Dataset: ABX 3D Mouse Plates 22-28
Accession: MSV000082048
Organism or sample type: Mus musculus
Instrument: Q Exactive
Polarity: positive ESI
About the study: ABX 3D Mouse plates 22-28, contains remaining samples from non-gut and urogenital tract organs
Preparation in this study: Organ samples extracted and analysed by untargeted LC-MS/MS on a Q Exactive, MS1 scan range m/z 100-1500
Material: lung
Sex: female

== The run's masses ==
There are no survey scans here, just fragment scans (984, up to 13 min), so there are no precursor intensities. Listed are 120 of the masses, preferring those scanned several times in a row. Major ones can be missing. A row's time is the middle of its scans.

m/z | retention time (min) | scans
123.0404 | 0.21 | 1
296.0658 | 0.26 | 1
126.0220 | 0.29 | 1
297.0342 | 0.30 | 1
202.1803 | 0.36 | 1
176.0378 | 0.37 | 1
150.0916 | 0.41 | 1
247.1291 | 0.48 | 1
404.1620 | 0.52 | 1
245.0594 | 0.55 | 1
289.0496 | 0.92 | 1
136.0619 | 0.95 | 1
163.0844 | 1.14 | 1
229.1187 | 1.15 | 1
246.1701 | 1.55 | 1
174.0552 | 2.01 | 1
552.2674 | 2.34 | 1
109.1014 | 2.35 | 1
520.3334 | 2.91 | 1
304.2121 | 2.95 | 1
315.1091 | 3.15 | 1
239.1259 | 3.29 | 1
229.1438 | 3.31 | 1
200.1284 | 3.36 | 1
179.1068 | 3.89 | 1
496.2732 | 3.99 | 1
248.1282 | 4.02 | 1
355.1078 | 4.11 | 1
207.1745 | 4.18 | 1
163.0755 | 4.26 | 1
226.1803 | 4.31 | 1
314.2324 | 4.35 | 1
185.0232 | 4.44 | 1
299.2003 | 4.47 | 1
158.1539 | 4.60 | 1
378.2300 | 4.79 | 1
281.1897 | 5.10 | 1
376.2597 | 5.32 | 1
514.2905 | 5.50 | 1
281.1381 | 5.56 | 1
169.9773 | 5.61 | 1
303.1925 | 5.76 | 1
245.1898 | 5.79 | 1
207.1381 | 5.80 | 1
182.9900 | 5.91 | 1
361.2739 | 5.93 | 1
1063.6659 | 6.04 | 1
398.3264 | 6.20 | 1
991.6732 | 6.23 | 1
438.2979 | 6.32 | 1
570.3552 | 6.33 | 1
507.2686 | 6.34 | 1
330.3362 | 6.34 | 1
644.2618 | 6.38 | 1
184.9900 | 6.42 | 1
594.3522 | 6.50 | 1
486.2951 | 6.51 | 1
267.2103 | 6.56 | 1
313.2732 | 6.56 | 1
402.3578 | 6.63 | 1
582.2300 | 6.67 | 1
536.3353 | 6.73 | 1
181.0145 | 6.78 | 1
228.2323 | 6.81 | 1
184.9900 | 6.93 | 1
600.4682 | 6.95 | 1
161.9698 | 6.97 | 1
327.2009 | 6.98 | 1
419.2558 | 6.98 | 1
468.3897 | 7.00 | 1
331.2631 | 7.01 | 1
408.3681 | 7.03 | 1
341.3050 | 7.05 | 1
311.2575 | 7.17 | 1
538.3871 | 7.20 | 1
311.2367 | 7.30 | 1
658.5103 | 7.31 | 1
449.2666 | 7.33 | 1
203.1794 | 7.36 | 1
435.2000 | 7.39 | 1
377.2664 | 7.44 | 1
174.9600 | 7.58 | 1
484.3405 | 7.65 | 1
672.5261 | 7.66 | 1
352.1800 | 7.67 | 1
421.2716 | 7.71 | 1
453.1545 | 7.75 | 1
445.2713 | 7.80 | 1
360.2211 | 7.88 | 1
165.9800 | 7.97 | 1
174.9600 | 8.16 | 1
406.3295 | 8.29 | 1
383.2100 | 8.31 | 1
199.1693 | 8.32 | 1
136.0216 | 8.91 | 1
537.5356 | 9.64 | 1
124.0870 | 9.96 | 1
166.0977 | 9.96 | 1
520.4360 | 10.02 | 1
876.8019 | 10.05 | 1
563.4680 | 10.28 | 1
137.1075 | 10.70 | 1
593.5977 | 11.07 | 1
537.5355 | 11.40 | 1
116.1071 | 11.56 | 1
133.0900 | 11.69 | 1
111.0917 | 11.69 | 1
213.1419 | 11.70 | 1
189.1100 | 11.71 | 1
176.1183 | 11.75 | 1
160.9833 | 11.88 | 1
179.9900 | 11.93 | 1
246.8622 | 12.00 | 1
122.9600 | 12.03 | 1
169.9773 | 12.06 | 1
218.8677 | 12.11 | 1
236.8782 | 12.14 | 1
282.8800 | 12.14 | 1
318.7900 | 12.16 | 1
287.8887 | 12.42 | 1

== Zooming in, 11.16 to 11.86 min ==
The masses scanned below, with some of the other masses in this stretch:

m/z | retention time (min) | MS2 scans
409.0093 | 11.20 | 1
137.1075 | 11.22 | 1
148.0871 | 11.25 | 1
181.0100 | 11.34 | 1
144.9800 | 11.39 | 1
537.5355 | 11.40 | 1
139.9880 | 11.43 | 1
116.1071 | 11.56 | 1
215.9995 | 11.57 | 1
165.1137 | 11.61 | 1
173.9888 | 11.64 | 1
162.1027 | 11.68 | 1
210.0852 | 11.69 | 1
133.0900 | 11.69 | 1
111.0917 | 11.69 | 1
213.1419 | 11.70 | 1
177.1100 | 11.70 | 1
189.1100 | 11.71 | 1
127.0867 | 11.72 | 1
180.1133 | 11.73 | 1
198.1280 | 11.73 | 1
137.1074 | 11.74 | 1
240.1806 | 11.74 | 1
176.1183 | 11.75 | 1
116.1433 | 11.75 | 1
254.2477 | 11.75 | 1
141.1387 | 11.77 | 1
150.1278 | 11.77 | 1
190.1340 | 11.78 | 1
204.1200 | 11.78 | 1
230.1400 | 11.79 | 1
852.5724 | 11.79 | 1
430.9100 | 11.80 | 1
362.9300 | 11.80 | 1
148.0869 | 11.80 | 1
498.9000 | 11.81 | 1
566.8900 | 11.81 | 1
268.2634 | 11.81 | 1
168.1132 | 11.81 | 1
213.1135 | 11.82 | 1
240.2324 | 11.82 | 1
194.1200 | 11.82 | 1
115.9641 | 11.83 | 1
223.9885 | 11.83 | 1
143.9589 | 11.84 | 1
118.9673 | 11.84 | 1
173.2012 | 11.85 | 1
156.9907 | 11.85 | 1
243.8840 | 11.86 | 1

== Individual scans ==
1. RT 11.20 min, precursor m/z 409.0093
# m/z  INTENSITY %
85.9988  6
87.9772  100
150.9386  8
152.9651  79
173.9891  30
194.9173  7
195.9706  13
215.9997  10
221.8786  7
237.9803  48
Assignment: Likely inorganic or metal-containing ion.

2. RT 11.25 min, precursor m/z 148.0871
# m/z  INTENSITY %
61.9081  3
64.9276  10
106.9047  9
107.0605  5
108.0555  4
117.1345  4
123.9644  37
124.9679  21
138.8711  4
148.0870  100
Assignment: Likely inorganic or metal-containing ion.

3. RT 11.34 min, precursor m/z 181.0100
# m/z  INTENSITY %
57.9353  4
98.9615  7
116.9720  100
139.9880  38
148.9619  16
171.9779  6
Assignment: Likely inorganic or metal-containing ion.

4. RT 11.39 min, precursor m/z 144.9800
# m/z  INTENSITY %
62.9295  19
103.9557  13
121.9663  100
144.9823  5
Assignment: Likely inorganic or metal-containing ion. A better scan would help confirm this.

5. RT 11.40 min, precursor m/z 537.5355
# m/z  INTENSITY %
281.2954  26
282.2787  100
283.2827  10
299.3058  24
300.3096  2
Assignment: Fragment formulas: 282.2787 C18H36NO+, 281.2954 C18H37N2+. Tentatively N-[2-(hexadecanoylamino)ethyl]hexadecanamide, CCCCCCCCCCCCCCCC(=O)NCCNC(=O)CCCCCCCCCCCCCCC or a related isomer (C34H68N2O2, [M+H]+). Class: Fatty Acyls.

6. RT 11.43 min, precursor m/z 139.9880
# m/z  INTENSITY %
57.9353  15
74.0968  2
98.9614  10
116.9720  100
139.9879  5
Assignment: Likely inorganic or metal-containing ion. A better scan would help confirm this.

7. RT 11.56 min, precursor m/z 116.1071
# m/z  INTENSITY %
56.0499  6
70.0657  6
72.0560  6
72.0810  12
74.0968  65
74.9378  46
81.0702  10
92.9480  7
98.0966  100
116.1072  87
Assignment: Assigned ions: 98.0966 C6H12N+, 74.0968 C4H12N+, 72.0810 C4H10N+. The ion is C6H14NO+.

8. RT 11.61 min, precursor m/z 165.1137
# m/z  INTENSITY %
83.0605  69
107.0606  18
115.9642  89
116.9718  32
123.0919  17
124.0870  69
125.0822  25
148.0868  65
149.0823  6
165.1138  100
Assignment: The ion is C8H13N4+.

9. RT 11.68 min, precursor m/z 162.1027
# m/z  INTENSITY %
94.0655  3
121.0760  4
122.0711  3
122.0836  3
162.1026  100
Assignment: The ion is C9H12N3+.

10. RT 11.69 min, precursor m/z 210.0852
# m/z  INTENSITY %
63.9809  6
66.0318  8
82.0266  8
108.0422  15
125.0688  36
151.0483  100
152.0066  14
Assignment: Ion formula probably C7H13N3NaO3+.
Ranked candidates for C7H13N3O3 [M+Na]+:
CC(=O)NC(=O)NC(C)NC(C)=O (in silico) 0.17
something else 0.83

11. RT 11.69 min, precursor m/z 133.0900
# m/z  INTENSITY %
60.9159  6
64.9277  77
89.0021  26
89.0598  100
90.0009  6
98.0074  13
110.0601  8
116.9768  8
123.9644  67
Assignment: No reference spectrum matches. No confident formula.

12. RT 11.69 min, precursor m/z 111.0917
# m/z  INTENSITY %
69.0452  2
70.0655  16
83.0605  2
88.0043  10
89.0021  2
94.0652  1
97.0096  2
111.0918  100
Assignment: Peaks explained: 83.0605 C4H7N2+, 70.0655 C4H8N+. The ion is C6H11N2+.

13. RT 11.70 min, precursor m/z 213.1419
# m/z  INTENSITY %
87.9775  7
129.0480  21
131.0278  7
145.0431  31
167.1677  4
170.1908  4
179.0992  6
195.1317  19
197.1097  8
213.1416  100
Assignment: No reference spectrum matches. No confident formula. Mass differences fit H2O to 195.1317.

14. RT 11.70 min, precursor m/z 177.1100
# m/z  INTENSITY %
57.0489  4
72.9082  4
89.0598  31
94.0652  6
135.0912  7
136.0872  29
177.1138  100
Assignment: The ion at 89.0598 would be the monomer if this is a proton-bound dimer. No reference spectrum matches. No confident formula. Low-mass fragments fit 94.0652 C6H8N+.

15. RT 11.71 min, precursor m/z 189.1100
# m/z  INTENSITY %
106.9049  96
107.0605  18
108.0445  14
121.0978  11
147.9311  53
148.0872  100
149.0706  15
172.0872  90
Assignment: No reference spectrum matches. No confident formula. Low-mass fragments fit 121.0978 C4H13N2O2+, 107.0605 C6H7N2+.

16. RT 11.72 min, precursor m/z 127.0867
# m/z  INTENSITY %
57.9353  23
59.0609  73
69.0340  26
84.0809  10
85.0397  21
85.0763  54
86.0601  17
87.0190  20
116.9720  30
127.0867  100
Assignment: C6H11N2O+; most likely C6H10N2O as [M+H]+. No structure assigned.
Ranked candidates for C6H10N2O [M+H]+:
2,4-dimethyl-4,5-dihydro-1H-pyrimidin-6-one, CC1=NC(C)CC(=O)N1 0.45
2-methyl-1,4,5,6-tetrahydro-1,3-diazepin-7-one, CC1=NCCCC(=O)N1 0.06
something else 0.49

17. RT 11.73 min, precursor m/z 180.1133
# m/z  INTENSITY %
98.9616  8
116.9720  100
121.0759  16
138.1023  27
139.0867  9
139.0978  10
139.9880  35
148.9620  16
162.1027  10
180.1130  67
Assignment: The ion is C9H14N3O+. A better scan would help confirm this.

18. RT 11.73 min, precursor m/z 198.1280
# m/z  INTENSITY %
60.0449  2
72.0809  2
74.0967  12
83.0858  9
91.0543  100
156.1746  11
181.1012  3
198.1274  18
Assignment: The ion is C14H16N+. Class: Benzene and substituted derivatives.

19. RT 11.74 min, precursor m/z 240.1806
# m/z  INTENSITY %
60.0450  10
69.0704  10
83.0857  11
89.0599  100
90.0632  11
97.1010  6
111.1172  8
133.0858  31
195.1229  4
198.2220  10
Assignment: Tentatively 3,6,9,12-Tetraoxatetradecan-1-ol, CCOCCOCCOCCOCCO (C10H22O5, [M+NH4]+).
Ranked candidates for C10H22O5 [M+NH4]+:
3,6,9,12-Tetraoxatetradecan-1-ol, CCOCCOCCOCCOCCO 0.54
something else 0.46

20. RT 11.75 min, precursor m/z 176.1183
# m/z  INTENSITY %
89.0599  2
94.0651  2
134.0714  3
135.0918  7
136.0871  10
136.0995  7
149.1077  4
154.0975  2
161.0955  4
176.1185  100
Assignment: Assigned product ions: 149.1077 C9H13N2+, 136.0871 C7H10N3+, 135.0918 C8H11N2+, 134.0714 C7H8N3+, 94.0651 C6H8N+. The ion is C10H14N3+.

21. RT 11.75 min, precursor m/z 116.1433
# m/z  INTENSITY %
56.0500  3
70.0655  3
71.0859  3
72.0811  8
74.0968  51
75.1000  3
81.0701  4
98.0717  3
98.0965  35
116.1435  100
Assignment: C7H18N+; most likely C7H17N as [M+H]+. No structure assigned. Class: Organonitrogen compounds.
Ranked candidates for C7H17N [M+H]+:
N,N-diethylpropan-2-amine, CCN(CC)C(C)C 0.10
CCCN(CC)CC 0.06
something else 0.84

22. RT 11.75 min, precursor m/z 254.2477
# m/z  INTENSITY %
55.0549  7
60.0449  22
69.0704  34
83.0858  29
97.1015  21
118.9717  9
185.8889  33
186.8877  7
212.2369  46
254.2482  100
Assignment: The ion is C16H32NO+.
Ranked candidates:
N-[(Z)-tetradec-9-enyl]acetamide, CCCCC=CCCCCCCCCNC(C)=O as [M+H]+ 0.18
N-(3-hydroxytetradecan-2-yl)acetamide, CCCCCCCCCCCC(O)C(C)NC(C)=O as [M+H-H2O]+ 0.11
something else 0.71

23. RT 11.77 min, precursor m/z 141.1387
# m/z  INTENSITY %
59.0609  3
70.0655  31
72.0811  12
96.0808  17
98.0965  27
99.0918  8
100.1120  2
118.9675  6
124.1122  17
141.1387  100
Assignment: C8H17N2+; most likely C8H16N2 as [M+H]+. No structure assigned.

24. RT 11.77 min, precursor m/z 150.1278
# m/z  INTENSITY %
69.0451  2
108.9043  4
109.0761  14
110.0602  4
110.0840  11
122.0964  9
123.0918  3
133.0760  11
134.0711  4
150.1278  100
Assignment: The ion is C10H16N+.

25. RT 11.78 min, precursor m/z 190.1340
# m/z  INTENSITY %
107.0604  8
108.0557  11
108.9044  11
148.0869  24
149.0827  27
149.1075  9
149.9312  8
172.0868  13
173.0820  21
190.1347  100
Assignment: Ion formula probably C11H16N3+. A better scan would help confirm this.

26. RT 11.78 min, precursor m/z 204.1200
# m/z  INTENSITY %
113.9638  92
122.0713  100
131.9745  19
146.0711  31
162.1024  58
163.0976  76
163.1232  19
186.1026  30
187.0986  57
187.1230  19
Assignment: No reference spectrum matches. No confident formula.

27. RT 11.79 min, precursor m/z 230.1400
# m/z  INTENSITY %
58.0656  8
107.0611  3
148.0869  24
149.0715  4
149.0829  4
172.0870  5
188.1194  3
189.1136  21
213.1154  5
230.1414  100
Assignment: The ion is C12H16N5+. Class: Diazines.

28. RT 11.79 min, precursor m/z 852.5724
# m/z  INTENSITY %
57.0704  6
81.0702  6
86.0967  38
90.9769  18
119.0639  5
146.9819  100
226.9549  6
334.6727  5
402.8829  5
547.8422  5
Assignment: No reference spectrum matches. No confident formula. Low-mass fragments fit 86.0967 C5H12N+, 81.0702 C6H9+, 57.0704 C4H9+. Possible markers: 86.0967 (leucine or isoleucine immonium).

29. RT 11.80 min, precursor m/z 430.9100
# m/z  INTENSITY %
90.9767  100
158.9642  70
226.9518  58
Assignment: Likely salt cluster ion.

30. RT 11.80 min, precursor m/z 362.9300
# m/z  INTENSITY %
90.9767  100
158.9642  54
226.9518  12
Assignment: Likely salt cluster ion.

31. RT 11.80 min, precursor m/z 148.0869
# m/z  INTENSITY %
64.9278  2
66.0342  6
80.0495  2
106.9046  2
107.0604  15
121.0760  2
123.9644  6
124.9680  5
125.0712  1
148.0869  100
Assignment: Fragment formulas: 107.0604 C6H7N2+, 66.0342 C4H4N+. The ion is C8H10N3+. Possibly formed in the source.

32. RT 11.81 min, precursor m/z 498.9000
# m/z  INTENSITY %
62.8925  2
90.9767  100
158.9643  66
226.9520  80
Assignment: Likely salt cluster ion.

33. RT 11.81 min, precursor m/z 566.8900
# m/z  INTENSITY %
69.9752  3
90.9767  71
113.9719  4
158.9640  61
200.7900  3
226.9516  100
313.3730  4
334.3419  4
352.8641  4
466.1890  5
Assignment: Likely salt cluster ion.

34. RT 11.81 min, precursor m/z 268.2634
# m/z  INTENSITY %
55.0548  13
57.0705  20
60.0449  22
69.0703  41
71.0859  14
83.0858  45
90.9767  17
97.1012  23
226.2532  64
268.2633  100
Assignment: Ion formula probably C17H34NO+.

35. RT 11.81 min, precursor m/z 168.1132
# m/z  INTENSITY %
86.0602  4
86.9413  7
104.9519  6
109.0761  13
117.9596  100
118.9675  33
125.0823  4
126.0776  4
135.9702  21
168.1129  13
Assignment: C8H14N3O+; most likely C8H13N3O as [M+H]+. No structure assigned. Some main peaks are unassigned, so the spectrum may be mixed.

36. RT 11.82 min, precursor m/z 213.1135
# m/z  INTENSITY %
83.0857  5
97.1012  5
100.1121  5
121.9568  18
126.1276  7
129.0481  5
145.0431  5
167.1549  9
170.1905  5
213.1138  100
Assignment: Likely inorganic or metal-containing ion. A better scan would help confirm this.

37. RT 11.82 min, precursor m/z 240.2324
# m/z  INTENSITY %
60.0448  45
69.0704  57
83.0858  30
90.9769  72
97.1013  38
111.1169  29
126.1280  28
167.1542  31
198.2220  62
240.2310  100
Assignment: Fragment formulas: 198.2220 C13H28N+, 69.0704 C5H9+. The ion is C15H30NO+.

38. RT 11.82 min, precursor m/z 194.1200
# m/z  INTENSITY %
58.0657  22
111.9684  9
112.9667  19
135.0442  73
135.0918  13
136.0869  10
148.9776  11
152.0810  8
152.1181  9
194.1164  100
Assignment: Fragments: 135.0442 C8H7O2+, 58.0657 C3H8N+. C11H16NO2+; most likely C11H15NO2 as [M+H]+. No structure assigned.

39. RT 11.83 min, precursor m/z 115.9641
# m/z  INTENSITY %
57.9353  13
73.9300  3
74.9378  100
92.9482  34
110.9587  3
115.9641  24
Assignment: Likely inorganic or metal-containing ion.

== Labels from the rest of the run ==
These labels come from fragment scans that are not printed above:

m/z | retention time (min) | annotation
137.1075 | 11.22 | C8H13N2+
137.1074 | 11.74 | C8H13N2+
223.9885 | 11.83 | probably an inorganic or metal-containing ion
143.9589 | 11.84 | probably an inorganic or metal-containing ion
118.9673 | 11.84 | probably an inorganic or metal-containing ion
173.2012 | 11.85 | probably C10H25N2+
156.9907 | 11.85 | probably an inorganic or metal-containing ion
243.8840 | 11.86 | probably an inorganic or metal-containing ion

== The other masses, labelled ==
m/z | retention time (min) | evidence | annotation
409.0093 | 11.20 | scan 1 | probably an inorganic or metal-containing ion
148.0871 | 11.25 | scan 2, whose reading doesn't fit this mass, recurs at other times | unassigned (perhaps background, or a peak's tail)
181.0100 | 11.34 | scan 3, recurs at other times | probably an inorganic or metal-containing ion (perhaps background, or a peak's tail)
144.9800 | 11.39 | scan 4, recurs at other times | probably an inorganic or metal-containing ion (perhaps background, or a peak's tail)
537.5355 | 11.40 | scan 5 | tentatively N-[2-(hexadecanoylamino)ethyl]hexadecanamide or an isomer, C34H68N2O2 [M+H]+, usually a lab contaminant
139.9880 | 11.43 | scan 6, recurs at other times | probably an inorganic or metal-containing ion (perhaps background, or a peak's tail)
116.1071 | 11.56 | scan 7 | C6H14NO+
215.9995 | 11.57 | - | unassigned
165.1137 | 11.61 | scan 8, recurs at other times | C8H13N4+ (perhaps background, or a peak's tail)
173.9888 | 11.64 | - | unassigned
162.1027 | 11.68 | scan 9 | C9H12N3+
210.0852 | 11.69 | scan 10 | tentatively C7H13N3NaO3+
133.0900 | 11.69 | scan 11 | unassigned
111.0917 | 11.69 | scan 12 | C6H11N2+
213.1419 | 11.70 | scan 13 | unassigned
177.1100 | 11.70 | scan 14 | unassigned
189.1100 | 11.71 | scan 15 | unassigned
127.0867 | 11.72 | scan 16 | probably C6H10N2O [M+H]+
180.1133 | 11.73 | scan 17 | probably C9H14N3O+
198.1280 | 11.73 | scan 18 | C14H16N+
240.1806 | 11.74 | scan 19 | tentatively 3,6,9,12-Tetraoxatetradecan-1-ol, C10H22O5 [M+NH4]+, usually a lab contaminant
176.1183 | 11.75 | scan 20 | C10H14N3+
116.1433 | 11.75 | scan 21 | probably C7H17N [M+H]+
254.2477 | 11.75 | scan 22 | C16H32NO+
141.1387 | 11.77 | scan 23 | probably C8H16N2 [M+H]+
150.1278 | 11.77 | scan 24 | probably C10H16N+
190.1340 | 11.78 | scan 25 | tentatively C11H16N3+
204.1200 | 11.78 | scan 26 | unassigned
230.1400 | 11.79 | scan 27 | C12H16N5+
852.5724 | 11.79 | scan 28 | unassigned
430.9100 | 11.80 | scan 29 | probably a salt cluster ion
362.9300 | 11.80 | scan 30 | probably a salt cluster ion
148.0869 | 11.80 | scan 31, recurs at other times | C8H10N3+ (perhaps background, or a peak's tail)
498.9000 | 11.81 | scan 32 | probably a salt cluster ion
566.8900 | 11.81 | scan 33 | probably a salt cluster ion
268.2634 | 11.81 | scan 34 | tentatively C17H34NO+
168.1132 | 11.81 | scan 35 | probably C8H13N3O [M+H]+ (the spectrum may be mixed)
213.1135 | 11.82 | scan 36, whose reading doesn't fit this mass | unassigned
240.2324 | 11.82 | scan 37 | C15H30NO+
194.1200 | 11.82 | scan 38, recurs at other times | probably C11H15NO2 [M+H]+ (perhaps background, or a peak's tail)
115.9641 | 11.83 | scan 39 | probably an inorganic or metal-containing ion